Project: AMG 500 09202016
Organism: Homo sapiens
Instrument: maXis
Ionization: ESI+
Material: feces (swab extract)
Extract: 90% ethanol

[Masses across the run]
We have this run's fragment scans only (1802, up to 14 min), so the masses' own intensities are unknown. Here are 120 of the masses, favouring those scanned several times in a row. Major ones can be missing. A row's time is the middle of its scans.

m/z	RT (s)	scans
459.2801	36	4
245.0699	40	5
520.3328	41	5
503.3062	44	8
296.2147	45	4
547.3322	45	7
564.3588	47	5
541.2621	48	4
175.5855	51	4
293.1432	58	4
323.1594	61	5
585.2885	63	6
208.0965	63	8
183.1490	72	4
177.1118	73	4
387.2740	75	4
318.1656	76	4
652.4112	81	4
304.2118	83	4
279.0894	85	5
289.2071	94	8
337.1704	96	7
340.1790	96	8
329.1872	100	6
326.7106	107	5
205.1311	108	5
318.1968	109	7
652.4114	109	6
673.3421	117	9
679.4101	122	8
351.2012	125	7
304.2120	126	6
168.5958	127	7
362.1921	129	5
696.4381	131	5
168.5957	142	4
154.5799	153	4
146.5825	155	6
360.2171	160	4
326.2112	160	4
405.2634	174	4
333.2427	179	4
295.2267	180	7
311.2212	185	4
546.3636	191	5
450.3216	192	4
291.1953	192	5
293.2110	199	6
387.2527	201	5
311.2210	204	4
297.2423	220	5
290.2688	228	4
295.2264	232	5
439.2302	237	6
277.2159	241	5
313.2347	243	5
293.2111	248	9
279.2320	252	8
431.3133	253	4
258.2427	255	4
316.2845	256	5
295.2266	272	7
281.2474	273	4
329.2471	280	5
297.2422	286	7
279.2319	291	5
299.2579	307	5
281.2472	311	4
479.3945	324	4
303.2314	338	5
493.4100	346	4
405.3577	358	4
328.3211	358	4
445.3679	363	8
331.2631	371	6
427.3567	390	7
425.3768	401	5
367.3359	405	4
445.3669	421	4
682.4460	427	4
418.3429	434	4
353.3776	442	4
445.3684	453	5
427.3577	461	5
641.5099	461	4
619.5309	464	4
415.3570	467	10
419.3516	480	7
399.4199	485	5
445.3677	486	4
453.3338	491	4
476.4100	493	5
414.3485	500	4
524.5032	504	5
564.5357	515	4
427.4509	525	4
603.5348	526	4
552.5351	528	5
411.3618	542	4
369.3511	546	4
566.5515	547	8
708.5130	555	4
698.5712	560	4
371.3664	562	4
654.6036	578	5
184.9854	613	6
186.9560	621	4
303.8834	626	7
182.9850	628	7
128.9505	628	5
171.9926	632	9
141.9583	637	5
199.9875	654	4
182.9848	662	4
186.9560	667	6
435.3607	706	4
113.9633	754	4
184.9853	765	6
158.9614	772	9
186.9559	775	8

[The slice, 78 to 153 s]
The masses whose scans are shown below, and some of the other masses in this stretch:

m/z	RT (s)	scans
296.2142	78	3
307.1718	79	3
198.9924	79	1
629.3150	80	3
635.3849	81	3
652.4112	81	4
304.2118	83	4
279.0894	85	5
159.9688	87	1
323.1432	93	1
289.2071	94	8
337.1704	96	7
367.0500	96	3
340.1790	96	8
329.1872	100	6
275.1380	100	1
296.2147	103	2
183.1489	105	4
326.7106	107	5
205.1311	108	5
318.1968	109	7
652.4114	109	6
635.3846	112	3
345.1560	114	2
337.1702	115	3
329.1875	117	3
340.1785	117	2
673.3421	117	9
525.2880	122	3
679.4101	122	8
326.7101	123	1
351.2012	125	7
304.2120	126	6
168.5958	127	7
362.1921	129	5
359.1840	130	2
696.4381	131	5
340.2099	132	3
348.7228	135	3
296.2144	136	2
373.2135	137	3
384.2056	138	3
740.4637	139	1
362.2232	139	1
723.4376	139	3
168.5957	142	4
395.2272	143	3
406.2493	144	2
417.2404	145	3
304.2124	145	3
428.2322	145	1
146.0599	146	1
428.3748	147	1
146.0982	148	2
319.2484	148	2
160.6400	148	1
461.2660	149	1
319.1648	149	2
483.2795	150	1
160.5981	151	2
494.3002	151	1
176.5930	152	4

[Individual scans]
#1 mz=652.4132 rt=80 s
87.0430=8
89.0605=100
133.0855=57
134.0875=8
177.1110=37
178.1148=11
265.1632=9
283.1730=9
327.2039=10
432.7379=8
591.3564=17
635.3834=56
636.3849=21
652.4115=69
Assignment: Tentatively HO-PEG14-OH, OCCOCCOCCOCCOCCOCCOCCOCCOCCOCCOCCOCCOCCOCCO (C28H58O15, [M+NH4]+). This scan alone may not settle the call. Confidence 0.63.
Chance of each structure for C28H58O15 [M+NH4]+: HO-PEG14-OH, OCCOCCOCCOCCOCCOCCOCCOCCOCCOCCOCCOCCOCCOCCO 0.63; something else 0.37

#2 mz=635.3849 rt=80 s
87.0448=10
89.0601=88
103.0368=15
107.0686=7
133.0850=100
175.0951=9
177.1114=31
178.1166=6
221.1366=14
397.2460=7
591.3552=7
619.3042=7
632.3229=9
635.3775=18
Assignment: Comes out with scan 1, and the two masses fit one molecule, C28H58O15, as [M+NH4]+ there and [M+H]+ here. Likely HO-PEG14-OH, OCCOCCOCCOCCOCCOCCOCCOCCOCCOCCOCCOCCOCCOCCO (C28H58O15, [M+H]+). Confidence 0.77. Likely class: Organooxygen compounds. This scan alone may not settle the call.
Chance of each structure for C28H58O15 [M+H]+: HO-PEG14-OH, OCCOCCOCCOCCOCCOCCOCCOCCOCCOCCOCCOCCOCCOCCO 0.77; COC(COCCO)COCC(COCC(COCC(COCC(COCC(COCCO)OC)OC)OC)OC)OC 0.04; something else 0.19

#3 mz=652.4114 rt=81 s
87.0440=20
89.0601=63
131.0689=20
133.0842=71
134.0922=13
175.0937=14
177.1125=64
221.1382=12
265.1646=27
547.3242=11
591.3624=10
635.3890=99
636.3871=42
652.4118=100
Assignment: Comes out with scan 2, and together they fit one molecule, C28H58O15, as [M+H]+ there and [M+NH4]+ here. The ion is then C28H62NO15+.

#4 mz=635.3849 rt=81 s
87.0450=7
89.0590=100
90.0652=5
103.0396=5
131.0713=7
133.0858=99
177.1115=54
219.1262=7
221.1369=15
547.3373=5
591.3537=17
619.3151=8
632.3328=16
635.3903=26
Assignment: Elutes with scan 1, and the two masses fit one molecule, C28H58O15, as [M+NH4]+ there and [M+H]+ here. Likely HO-PEG14-OH, OCCOCCOCCOCCOCCOCCOCCOCCOCCOCCOCCOCCOCCOCCO (C28H58O15, [M+H]+). Confidence 0.79. Likely class: Organooxygen compounds. This scan alone may not settle the call.
Chance of each structure for C28H58O15 [M+H]+: HO-PEG14-OH, OCCOCCOCCOCCOCCOCCOCCOCCOCCOCCOCCOCCOCCOCCO 0.79; COC(COCCO)COCC(COCC(COCC(COCC(COCC(COCCO)OC)OC)OC)OC)OC 0.04; something else 0.17

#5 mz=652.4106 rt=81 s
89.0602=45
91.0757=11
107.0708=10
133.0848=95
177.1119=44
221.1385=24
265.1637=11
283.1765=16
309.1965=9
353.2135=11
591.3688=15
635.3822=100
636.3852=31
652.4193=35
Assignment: Appears at about the same time as scan 2, and together they fit one molecule, C28H58O15, as [M+H]+ there and [M+NH4]+ here. Mass differences fit NH3 to 635.3822. Likely HO-PEG14-OH, OCCOCCOCCOCCOCCOCCOCCOCCOCCOCCOCCOCCOCCOCCO (C28H58O15, [M+NH4]+). Confidence 0.79. Likely class: Organooxygen compounds.
Chance of each structure for C28H58O15 [M+NH4]+: HO-PEG14-OH, OCCOCCOCCOCCOCCOCCOCCOCCOCCOCCOCCOCCOCCOCCO 0.79; something else 0.21

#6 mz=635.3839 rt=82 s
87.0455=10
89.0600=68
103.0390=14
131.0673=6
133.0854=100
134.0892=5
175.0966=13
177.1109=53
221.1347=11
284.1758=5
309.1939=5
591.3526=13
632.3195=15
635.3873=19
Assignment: Elutes with scan 1, and together they fit one molecule, C28H58O15, as [M+NH4]+ there and [M+H]+ here. Likely HO-PEG14-OH, OCCOCCOCCOCCOCCOCCOCCOCCOCCOCCOCCOCCOCCOCCO (C28H58O15, [M+H]+). Confidence 0.79. Likely class: Organooxygen compounds. This scan alone may not settle the call.
Chance of each structure for C28H58O15 [M+H]+: HO-PEG14-OH, OCCOCCOCCOCCOCCOCCOCCOCCOCCOCCOCCOCCOCCOCCO 0.79; COC(COCCO)COCC(COCC(COCC(COCC(COCC(COCCO)OC)OC)OC)OC)OC 0.04; something else 0.17

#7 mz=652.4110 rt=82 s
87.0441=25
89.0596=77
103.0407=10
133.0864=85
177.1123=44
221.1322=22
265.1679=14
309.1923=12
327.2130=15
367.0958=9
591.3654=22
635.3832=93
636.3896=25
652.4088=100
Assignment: Appears at about the same time as scan 2, and together they fit one molecule, C28H58O15, as [M+H]+ there and [M+NH4]+ here. Mass differences fit NH3 to 635.3832. Likely HO-PEG14-OH, OCCOCCOCCOCCOCCOCCOCCOCCOCCOCCOCCOCCOCCOCCO (C28H58O15, [M+NH4]+). Confidence 0.79. Likely class: Organooxygen compounds.
Chance of each structure for C28H58O15 [M+NH4]+: HO-PEG14-OH, OCCOCCOCCOCCOCCOCCOCCOCCOCCOCCOCCOCCOCCOCCO 0.79; something else 0.21

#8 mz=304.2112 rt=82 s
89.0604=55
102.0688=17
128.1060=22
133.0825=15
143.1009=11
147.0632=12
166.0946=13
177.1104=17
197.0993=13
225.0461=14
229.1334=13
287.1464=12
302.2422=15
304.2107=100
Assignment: No confident formula. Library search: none.

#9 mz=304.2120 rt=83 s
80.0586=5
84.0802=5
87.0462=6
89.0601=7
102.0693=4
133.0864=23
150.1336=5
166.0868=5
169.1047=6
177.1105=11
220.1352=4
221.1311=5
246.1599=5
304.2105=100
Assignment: Small ions: 89.0601 C4H9O2+, 84.0802 C5H10N+. Commonly read as 89.0601 (polyethylene glycol unit), 84.0802 (lysine or pipecolate immonium), though other structures fit. No confident formula. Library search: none.

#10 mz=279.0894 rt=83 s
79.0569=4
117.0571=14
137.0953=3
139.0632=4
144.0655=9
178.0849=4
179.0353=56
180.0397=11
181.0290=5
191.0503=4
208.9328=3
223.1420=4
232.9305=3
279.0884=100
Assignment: Formula candidates: C12H12FN4O3+, score 0.13. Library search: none.

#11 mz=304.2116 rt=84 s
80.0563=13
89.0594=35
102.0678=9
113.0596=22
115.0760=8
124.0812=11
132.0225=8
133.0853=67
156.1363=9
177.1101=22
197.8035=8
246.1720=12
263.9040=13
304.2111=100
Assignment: Ion formula probably C15H30NO5+. Confidence 0.59.

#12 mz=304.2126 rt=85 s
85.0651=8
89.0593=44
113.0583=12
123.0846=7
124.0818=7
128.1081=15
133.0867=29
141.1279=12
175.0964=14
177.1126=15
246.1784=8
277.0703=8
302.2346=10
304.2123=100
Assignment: Small ions: 89.0593 C4H9O2+, 85.0651 C5H9O+. Commonly read as 89.0593 (polyethylene glycol unit), though other structures fit. No confident formula. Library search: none.

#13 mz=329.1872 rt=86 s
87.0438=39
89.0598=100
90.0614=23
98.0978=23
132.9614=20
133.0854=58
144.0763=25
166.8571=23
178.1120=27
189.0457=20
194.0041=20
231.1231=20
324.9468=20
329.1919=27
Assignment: Small ions: 133.0854 C6H13O3+, 89.0598 C4H9O2+, 87.0438 C4H7O2+. Commonly read as 133.0854 (polyethylene glycol unit), 89.0598 (polyethylene glycol unit), though other structures fit. No confident formula. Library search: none.

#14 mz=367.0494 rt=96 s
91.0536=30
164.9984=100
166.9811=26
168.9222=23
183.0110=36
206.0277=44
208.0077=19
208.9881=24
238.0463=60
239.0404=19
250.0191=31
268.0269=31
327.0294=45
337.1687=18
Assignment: Small ions: 91.0536 C7H7+. Commonly read as 91.0536 (benzyl or tropylium), though other structures fit. No confident formula. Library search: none.

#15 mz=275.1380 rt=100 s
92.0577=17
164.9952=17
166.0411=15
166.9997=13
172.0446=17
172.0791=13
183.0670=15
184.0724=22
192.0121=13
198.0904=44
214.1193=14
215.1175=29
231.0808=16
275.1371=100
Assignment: Mass differences fit C2H4O2 to 215.1175. No confident formula. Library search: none.

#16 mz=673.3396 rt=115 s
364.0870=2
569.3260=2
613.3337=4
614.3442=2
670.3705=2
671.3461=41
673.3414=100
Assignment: Ion formula probably C28H58KO15+. Another ion of the same compound would help confirm this.

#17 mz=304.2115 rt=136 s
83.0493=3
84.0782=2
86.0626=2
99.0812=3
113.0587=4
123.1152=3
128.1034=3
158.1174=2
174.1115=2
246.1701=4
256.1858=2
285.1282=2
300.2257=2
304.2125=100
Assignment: Ion formula probably C15H30NO5+.

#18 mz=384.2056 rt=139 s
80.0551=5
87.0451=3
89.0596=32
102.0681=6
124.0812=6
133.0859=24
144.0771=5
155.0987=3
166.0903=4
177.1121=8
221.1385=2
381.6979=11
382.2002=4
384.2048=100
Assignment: Small ions: 133.0859 C6H13O3+, 89.0596 C4H9O2+. Commonly read as 133.0859 (polyethylene glycol unit), 89.0596 (polyethylene glycol unit), though other structures fit. No confident formula. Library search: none.

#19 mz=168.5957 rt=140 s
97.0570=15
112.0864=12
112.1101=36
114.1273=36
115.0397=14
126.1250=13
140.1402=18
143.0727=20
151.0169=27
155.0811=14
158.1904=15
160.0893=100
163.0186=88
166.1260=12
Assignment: No confident formula. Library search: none.

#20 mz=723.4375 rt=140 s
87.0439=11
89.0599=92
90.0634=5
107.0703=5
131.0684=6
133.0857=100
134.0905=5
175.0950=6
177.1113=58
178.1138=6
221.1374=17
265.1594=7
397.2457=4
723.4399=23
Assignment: Tentatively HO-PEG16-OH, OCCOCCOCCOCCOCCOCCOCCOCCOCCOCCOCCOCCOCCOCCOCCOCCO (C32H66O17, [M+H]+). Confidence 0.70. Likely class: Organooxygen compounds.
Chance of each structure for C32H66O17 [M+H]+: HO-PEG16-OH, OCCOCCOCCOCCOCCOCCOCCOCCOCCOCCOCCOCCOCCOCCOCCOCCO 0.70; something else 0.30

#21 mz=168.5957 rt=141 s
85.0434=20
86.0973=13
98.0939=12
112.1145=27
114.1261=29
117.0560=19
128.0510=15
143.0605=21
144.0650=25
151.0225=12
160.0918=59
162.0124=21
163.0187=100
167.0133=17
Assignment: No confident formula. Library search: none.

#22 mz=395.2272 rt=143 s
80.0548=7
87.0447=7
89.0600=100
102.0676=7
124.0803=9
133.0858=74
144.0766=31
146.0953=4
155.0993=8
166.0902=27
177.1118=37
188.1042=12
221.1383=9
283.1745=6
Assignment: Ion formula probably C18H35O9+. This scan alone may not settle the call. Confidence 0.74.

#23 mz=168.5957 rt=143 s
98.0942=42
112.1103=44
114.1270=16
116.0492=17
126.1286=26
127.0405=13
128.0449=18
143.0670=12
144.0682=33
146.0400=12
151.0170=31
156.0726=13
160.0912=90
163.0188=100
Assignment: No confident formula. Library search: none.

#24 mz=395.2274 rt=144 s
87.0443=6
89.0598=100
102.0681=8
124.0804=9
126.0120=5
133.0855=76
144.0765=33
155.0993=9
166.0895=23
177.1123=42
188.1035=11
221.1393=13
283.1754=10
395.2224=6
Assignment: Ion formula probably C18H35O9+. This scan alone may not settle the call. Confidence 0.74.

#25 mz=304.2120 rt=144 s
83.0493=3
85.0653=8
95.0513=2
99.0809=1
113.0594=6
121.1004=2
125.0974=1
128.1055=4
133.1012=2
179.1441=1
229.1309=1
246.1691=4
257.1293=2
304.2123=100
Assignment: Small ions: 113.0594 C6H9O2+, 83.0493 C5H7O+. No confident formula. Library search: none.

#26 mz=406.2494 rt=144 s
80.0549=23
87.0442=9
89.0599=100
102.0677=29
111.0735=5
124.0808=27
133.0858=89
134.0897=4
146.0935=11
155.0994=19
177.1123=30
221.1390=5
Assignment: Small ions: 133.0858 C6H13O3+, 89.0599 C4H9O2+, 87.0442 C4H7O2+. Commonly read as 133.0858 (polyethylene glycol unit), 89.0599 (polyethylene glycol unit), though other structures fit. No confident formula. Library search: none.

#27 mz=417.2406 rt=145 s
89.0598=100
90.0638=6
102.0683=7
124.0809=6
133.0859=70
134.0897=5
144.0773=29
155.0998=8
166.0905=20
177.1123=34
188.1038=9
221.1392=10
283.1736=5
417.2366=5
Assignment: Probably not a sample metabolite as such: magnesium adduct ion, MgC13H37N4O9+. Confidence 0.59.

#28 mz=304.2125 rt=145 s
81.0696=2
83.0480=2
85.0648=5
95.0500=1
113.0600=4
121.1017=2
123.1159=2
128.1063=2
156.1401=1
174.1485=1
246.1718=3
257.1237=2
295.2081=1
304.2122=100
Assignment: Small ions: 174.1485 C9H20NO2+, 113.0600 C6H9O2+, 85.0648 C5H9O+, 81.0696 C6H9+. No confident formula. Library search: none.

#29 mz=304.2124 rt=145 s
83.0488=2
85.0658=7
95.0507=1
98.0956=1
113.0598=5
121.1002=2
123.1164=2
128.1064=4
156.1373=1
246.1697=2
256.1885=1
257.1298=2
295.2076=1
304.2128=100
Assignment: Small ions: 128.1064 C7H14NO+, 123.1164 C9H15+, 113.0598 C6H9O2+, 83.0488 C5H7O+. No confident formula. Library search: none.

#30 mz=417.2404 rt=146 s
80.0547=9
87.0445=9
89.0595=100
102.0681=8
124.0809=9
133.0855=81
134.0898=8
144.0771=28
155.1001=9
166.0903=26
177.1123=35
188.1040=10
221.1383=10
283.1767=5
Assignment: Probably not a sample metabolite as such: magnesium adduct ion, MgC13H37N4O9+. Confidence 0.59.

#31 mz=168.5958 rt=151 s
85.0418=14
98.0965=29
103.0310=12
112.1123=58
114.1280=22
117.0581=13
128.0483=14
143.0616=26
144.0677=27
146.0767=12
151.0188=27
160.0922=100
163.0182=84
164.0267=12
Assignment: No confident formula. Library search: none.

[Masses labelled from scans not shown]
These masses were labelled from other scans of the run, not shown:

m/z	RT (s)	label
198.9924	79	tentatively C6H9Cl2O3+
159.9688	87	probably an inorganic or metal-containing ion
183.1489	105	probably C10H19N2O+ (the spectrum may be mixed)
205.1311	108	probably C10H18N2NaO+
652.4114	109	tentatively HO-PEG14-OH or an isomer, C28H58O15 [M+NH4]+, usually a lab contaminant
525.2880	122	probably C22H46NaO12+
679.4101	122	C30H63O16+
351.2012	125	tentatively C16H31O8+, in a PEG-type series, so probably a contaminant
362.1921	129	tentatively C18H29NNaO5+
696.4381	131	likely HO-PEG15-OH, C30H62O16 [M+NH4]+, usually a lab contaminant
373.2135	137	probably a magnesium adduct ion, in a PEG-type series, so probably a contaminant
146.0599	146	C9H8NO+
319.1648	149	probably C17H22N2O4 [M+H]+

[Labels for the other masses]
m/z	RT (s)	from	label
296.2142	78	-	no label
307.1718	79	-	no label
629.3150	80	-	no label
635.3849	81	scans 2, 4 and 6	likely HO-PEG14-OH, C28H58O15 [M+H]+, usually a lab contaminant
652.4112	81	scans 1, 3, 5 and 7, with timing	probably [M+NH4]+ of the molecule that gives 635.3849 (likely HO-PEG14-OH), usually a lab contaminant
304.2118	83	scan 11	tentatively C15H30NO5+
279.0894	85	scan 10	no label
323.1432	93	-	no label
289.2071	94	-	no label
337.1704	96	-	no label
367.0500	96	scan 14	no label
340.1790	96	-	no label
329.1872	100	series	probably a PEG-type polymer or detergent, in a series 44.026 Da apart in neutral mass
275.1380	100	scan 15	no label
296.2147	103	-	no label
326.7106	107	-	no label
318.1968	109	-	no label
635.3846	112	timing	probably [M+H]+ of the molecule that gives 652.4114 (tentatively HO-PEG14-OH or an isomer), usually a lab contaminant
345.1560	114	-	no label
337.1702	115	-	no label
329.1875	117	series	probably a PEG-type polymer or detergent, in a series 44.026 Da apart in neutral mass
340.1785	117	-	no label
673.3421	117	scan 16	tentatively C28H58KO15+
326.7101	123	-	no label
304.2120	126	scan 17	tentatively C15H30NO5+
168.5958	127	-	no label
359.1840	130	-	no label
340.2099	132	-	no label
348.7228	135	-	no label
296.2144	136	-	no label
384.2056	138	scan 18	no label
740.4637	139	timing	probably [M+NH4]+ of the molecule that gives 723.4376 (tentatively HO-PEG16-OH), usually a lab contaminant
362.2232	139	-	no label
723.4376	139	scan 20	tentatively HO-PEG16-OH, C32H66O17 [M+H]+, usually a lab contaminant
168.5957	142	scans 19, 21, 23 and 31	no label
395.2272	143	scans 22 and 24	tentatively C18H35O9+, in a PEG-type series, so probably a contaminant
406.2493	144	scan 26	no label
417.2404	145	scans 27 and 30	probably a magnesium adduct ion, in a PEG-type series, so probably a contaminant
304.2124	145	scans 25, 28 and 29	no label
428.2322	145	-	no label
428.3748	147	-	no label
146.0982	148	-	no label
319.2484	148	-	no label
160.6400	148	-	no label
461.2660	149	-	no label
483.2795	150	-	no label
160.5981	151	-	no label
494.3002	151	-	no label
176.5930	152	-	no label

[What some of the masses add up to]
- At 81 s, 2 masses probably come from one molecule, likely HO-PEG14-OH (C28H58O15), usually a lab contaminant: 635.3849 [M+H]+ and 652.4112 [M+NH4]+.
- At 109 s, 2 masses probably come from one molecule, tentatively HO-PEG14-OH or an isomer (C28H58O15), usually a lab contaminant: 652.4114 [M+NH4]+ and 635.3846 [M+H]+.
- At 139 s, 2 masses probably come from one molecule, tentatively HO-PEG16-OH (C32H66O17), usually a lab contaminant: 723.4376 [M+H]+ and 740.4637 [M+NH4]+.